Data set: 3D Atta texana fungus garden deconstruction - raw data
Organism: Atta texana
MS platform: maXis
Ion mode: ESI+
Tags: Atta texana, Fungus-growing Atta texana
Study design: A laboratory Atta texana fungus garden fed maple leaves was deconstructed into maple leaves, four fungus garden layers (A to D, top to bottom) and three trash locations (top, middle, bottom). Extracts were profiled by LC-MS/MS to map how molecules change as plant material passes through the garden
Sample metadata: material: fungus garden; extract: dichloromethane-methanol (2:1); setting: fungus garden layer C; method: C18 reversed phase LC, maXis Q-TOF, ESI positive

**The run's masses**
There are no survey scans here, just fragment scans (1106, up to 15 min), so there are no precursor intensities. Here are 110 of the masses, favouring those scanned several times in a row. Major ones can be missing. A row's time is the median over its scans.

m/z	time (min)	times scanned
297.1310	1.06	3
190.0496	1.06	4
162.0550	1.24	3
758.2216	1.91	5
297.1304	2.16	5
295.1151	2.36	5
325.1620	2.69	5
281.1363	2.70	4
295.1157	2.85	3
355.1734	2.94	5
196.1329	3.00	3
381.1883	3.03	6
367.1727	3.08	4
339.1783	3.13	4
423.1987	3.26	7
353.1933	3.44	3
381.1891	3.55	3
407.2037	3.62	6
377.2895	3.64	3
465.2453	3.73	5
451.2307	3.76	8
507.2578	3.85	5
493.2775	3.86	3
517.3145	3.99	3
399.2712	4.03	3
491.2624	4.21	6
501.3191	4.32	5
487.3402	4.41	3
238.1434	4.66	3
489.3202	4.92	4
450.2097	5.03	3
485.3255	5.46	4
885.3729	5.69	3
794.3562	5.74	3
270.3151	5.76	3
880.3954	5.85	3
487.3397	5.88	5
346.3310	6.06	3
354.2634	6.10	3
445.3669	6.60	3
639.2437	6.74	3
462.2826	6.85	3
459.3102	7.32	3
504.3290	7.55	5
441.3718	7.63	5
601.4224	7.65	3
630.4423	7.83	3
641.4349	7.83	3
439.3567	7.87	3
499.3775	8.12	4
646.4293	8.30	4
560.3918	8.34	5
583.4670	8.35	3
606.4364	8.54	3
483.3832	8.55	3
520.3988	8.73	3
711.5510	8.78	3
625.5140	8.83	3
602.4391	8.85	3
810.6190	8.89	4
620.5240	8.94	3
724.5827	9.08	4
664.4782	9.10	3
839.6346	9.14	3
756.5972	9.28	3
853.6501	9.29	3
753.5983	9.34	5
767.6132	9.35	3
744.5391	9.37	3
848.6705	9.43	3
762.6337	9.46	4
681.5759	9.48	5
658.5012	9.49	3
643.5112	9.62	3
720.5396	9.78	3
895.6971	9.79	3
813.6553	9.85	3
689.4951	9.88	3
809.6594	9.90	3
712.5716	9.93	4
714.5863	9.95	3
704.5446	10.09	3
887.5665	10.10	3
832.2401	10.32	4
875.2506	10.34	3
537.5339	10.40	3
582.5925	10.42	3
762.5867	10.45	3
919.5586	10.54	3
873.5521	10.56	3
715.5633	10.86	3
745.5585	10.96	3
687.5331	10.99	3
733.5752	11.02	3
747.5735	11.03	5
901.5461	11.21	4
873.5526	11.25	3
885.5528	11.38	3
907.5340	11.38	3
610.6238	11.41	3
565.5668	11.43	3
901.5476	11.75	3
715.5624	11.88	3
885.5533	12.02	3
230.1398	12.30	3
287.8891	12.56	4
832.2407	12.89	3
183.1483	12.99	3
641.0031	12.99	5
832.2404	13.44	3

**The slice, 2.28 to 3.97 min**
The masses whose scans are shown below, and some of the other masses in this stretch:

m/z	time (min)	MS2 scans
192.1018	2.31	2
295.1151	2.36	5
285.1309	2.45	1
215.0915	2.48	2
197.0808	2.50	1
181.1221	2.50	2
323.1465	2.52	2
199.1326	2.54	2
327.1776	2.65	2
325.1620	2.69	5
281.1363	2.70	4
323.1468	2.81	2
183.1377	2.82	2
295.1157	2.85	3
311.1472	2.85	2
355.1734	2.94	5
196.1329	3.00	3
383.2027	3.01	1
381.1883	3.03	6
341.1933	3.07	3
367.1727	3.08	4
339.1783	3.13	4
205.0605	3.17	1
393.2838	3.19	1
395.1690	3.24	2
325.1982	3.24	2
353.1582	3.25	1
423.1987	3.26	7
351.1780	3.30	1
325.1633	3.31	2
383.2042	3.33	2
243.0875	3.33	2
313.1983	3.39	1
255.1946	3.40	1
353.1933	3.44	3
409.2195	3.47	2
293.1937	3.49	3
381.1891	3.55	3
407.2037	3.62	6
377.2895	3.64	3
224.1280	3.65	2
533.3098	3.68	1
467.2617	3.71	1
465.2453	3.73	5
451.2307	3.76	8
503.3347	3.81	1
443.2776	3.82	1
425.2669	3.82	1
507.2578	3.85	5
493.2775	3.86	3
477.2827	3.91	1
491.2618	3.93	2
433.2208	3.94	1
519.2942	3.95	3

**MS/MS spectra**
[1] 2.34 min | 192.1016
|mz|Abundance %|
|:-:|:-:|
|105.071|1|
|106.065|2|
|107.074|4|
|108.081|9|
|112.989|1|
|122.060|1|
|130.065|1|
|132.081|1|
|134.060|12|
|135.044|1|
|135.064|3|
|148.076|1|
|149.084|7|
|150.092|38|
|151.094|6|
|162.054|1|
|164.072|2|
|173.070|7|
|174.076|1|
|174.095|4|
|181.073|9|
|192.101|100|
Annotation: Composition C11H14NO2+; not identified further. Class: Pyridines and derivatives.
Peak formulas, by exact mass: m/z 106.065 C7H8N+ (loss of C4H6O2); m/z 107.074 C7H9N+•; m/z 108.081 C7H10N+ (loss of C4H4O2); m/z 134.060 C8H8NO+ (loss of C3H6O); m/z 149.084 C9H11NO+•; m/z 150.092 C9H12NO+ (loss of C2H2O); m/z 192.101 C11H14NO2+ precursor

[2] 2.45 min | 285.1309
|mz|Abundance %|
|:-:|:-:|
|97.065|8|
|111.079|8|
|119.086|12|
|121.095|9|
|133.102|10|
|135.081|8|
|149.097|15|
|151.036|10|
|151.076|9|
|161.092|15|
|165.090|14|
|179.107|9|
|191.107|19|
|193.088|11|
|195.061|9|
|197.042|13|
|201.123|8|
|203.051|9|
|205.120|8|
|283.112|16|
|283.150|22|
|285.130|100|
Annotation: Tentative composition C12H22NaO6+. Another ion of the same compound would help confirm this.

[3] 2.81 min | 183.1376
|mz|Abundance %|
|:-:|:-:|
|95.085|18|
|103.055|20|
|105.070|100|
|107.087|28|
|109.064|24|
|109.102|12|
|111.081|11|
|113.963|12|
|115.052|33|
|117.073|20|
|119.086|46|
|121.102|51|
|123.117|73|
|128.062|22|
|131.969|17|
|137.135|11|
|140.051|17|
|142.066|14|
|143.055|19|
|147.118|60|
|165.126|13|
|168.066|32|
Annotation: Composition C11H19O2+; not identified further. Class: Lactones.
Ranked candidates for C11H18O2 [M+H]+: 6-(3-hexenyl)tetrahydro-2H-pyran-2-one, CCC=CCCC1CCCC(=O)O1, p=0.24; 4-hydroxy-3a,7a-dimethyl-2,3,4,5,6,7-hexahydroinden-1-one, CC12CCCC(O)C1(C)CCC2=O, p=0.10; 4,7-dimethyl-3,4,4a,5,6,7,8,8a-octahydrochromen-2-one, CC1CCC2C(C)CC(=O)OC2C1, p=0.10; 5-[(E)-hept-4-enyl]oxolan-2-one, CCC=CCCCC1CCC(=O)O1, p=0.07; something else, p=0.49
Peak formulas, by exact mass: m/z 95.085 C7H11+ (loss of C4H8O2); m/z 103.055 C8H7+; m/z 105.070 C8H9+; m/z 109.064 C7H9O+ (loss of C4H10O); m/z 111.081 C7H11O+ (loss of C4H8O); m/z 119.086 C9H11+; m/z 121.102 C9H13+ (loss of C2H6O2); m/z 123.117 C9H15+ (loss of C2H4O2); m/z 147.118 C11H15+ (loss of 2 H2O); m/z 165.126 C11H17O+ (loss of H2O)

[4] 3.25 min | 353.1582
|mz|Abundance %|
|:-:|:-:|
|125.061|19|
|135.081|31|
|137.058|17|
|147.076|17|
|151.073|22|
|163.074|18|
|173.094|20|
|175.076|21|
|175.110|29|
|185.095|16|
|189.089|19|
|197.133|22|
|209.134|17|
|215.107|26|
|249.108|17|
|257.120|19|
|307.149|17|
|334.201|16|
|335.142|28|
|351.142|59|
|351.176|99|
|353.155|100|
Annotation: Tentative composition C16H26NaO7+. A better scan would help confirm this.

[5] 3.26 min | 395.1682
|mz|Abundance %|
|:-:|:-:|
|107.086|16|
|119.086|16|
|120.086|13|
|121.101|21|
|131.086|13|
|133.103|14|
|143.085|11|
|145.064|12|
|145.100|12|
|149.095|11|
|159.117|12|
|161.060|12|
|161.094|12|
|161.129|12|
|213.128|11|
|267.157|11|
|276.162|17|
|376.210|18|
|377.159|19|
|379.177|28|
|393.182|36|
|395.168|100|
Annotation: Tentative composition C20H27O8+. A better scan would help confirm this.

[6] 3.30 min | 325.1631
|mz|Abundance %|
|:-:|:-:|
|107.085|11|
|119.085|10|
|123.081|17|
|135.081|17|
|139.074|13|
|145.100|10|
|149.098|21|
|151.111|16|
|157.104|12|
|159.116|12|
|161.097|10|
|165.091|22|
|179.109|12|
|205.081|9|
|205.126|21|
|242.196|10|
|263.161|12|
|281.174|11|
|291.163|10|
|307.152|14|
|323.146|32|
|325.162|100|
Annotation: Losses from the precursor: H2O to 307.152, CO2 to 281.174, C6H12O6 to 145.100. By mass alone: 159.116 C12H15+, 135.081 C9H11O+, 123.081 C8H11O+, 119.085 C9H11+, 107.085 C8H11+. No formula scored well. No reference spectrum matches.

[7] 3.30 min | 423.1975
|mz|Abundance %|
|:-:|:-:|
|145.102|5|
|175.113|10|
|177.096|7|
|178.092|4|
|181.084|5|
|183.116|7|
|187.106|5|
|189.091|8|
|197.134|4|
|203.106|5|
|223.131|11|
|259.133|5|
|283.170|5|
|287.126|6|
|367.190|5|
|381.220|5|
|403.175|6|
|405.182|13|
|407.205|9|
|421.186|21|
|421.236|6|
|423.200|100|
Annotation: Tentative composition C20H32NaO8+.

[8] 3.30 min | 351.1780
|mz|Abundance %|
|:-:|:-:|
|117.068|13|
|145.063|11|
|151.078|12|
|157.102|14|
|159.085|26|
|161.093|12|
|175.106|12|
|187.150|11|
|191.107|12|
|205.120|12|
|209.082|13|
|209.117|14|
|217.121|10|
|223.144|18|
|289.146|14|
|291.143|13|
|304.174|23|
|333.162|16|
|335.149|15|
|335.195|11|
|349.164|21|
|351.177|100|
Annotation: Tentative composition C17H28NaO6+. A better scan would help confirm this.

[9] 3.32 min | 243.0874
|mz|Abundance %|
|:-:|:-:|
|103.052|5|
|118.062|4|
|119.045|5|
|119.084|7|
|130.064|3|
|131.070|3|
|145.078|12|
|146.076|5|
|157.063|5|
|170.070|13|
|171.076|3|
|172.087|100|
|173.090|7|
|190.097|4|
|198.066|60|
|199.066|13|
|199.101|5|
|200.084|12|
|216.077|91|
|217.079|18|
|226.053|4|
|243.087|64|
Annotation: C12H10N4O2, seen as [M+H]+. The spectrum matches lumichrome, Cc1cc2nc3nc(O)nc(O)c3nc2cc1C (MSI level 2). Class: Organoheterocyclic compounds / Pteridines and derivatives.
Peak formulas, by exact mass: m/z 130.064 C9H8N+; m/z 172.087 C10H10N3+ (loss of C2HNO2); m/z 198.066 C11H8N3O+ (loss of CH3NO); m/z 216.077 C11H10N3O2+ (loss of HCN); m/z 243.087 C12H11N4O2+ precursor

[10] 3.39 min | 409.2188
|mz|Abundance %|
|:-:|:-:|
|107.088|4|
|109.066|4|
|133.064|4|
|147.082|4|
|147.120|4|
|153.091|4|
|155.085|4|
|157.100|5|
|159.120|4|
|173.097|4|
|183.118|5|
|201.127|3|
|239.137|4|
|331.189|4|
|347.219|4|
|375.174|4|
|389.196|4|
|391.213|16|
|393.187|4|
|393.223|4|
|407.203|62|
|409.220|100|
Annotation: Tentative composition C20H34NaO7+.

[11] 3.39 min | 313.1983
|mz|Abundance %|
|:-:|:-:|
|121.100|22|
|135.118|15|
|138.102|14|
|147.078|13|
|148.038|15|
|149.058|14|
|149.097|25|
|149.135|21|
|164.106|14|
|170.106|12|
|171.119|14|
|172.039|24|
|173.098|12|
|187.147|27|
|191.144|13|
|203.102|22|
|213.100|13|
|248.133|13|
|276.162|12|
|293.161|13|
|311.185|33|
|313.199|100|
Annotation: Composition C15H30NaO5+; not identified further. Another ion of the same compound would help confirm this.

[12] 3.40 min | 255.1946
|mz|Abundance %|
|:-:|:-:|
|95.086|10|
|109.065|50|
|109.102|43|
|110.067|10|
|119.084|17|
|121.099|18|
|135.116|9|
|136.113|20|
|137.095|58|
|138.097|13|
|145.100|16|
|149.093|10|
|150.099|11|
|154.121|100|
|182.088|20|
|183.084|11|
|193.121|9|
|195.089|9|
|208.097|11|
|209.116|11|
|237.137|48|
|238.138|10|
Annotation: Tentative composition C15H27O3+. Some main peaks are unassigned, so the spectrum may be mixed.

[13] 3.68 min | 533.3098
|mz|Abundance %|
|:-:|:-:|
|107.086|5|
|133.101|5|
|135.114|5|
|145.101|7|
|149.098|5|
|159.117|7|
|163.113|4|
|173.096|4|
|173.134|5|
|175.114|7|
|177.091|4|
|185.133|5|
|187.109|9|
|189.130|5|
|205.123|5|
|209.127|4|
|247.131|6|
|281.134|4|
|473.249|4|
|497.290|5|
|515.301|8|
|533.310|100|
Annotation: Tentative composition C30H45O8+.

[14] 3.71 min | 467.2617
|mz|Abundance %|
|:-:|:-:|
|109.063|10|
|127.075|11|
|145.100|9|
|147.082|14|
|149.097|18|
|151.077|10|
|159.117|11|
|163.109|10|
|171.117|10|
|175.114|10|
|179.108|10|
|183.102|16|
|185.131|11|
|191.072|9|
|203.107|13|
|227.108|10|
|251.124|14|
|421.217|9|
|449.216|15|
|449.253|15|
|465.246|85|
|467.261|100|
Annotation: Tentative composition C23H40NaO8+. A better scan would help confirm this.

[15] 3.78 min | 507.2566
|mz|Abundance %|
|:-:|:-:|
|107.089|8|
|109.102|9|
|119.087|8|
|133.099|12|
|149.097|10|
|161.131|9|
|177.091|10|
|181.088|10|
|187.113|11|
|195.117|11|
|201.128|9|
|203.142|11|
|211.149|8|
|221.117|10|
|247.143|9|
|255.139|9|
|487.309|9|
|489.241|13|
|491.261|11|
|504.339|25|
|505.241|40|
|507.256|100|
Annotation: Tentative composition C27H39O9+. A better scan would help confirm this.

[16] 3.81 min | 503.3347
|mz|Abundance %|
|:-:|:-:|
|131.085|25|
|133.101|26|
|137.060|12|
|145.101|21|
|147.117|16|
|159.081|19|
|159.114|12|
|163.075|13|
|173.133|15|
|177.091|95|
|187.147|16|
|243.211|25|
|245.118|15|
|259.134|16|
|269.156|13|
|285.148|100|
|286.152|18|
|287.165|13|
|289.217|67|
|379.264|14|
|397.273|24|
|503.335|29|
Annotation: Composition C30H47O6+; not identified further. A better scan would help confirm this.
Peak formulas, by exact mass: m/z 131.085 C10H11+; m/z 133.101 C10H13+; m/z 137.060 C8H9O2+; m/z 145.101 C11H13+; m/z 147.117 C11H15+; m/z 159.081 C11H11O+; m/z 163.075 C10H11O2+; m/z 173.133 C13H17+; m/z 177.091 C11H13O2+; m/z 243.211 C18H27+; m/z 259.134 C16H19O3+; m/z 285.148 C18H21O3+; m/z 287.165 C18H23O3+; m/z 289.217 C19H29O2+; m/z 397.273 C26H37O3+; m/z 503.335 C30H47O6+ precursor

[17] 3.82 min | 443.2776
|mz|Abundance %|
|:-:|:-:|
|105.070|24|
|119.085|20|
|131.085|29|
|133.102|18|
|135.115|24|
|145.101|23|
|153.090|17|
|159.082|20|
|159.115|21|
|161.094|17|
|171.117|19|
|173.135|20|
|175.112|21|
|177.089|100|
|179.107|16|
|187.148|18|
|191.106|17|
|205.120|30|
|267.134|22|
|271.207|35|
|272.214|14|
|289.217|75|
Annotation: Composition C27H39O5+; not identified further. A better scan would help confirm this.

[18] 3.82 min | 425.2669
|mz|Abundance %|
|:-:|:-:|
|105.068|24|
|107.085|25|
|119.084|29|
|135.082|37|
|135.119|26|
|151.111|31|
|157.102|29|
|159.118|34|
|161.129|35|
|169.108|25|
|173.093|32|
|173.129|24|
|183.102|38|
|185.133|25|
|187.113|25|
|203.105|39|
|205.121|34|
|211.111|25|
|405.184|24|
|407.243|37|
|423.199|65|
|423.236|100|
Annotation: Tentative composition C27H37O4+. Another ion of the same compound would help confirm this. Some main peaks are unassigned, so the spectrum may be mixed.

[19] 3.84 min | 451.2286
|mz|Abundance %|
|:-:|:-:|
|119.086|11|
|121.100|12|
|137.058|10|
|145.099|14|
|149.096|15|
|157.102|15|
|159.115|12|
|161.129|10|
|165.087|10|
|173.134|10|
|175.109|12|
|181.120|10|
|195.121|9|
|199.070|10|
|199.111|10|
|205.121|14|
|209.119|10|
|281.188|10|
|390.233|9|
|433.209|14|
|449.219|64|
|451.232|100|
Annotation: Composition C22H36NaO8+; not identified further. A better scan would help confirm this.

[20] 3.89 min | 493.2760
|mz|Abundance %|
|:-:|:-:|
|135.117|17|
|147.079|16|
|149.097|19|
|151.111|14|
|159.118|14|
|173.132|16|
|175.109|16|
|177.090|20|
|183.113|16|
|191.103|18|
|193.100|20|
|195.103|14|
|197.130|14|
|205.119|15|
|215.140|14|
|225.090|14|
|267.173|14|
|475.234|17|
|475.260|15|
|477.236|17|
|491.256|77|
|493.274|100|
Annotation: Tentative composition C25H42NaO8+.

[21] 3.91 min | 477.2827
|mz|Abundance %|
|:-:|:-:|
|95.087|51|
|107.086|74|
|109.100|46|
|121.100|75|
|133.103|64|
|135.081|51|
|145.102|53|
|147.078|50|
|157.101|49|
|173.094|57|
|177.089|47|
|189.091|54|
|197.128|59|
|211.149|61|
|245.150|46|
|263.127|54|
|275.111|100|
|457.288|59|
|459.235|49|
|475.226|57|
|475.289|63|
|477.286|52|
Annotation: Tentative composition C27H41O7+. A better scan would help confirm this.

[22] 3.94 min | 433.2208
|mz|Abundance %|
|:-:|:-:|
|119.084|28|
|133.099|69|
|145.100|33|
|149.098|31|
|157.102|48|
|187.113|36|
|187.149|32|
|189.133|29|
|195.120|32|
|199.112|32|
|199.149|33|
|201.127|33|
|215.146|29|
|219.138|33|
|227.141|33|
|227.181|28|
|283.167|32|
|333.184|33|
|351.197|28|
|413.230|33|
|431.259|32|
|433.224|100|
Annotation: Tentative composition C24H33O7+.

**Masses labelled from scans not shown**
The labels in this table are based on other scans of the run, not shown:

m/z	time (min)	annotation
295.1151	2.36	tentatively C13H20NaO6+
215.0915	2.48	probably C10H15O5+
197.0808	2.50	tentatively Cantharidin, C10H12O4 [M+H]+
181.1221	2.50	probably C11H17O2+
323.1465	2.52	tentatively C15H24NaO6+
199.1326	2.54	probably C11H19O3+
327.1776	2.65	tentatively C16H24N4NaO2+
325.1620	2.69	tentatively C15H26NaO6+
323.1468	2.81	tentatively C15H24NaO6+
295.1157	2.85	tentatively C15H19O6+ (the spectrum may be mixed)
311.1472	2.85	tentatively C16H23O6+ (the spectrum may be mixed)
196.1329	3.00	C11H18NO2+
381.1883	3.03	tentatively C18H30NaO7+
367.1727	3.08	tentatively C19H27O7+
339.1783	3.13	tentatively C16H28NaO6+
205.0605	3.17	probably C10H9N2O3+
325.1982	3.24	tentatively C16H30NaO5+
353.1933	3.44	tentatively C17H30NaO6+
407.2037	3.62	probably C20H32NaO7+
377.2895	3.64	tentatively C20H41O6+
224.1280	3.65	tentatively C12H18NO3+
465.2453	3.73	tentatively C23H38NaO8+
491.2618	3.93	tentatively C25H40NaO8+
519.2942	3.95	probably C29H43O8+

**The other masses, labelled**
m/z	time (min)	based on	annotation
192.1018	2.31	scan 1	C11H14NO2+
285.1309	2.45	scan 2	tentatively C12H22NaO6+
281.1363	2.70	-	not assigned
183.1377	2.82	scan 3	C11H19O2+
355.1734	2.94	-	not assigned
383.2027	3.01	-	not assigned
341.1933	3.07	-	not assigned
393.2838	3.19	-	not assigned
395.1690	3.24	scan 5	tentatively C20H27O8+
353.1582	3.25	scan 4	tentatively C16H26NaO7+
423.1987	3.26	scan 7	tentatively C20H32NaO8+
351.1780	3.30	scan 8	tentatively C17H28NaO6+
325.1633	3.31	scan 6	not assigned
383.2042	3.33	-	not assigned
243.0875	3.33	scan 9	putatively lumichrome, C12H10N4O2 [M+H]+
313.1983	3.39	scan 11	probably C15H30NaO5+
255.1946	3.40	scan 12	tentatively C15H27O3+ (the spectrum may be mixed)
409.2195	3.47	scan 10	tentatively C20H34NaO7+
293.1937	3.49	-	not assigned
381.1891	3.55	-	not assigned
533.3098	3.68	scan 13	tentatively C30H45O8+
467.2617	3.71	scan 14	tentatively C23H40NaO8+
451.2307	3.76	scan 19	probably C22H36NaO8+
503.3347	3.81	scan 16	probably C30H47O6+
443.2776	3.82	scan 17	probably C27H39O5+
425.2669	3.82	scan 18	tentatively C27H37O4+ (the spectrum may be mixed)
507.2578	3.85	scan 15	tentatively C27H39O9+
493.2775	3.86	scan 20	tentatively C25H42NaO8+
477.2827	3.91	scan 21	tentatively C27H41O7+
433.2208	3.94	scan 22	tentatively C24H33O7+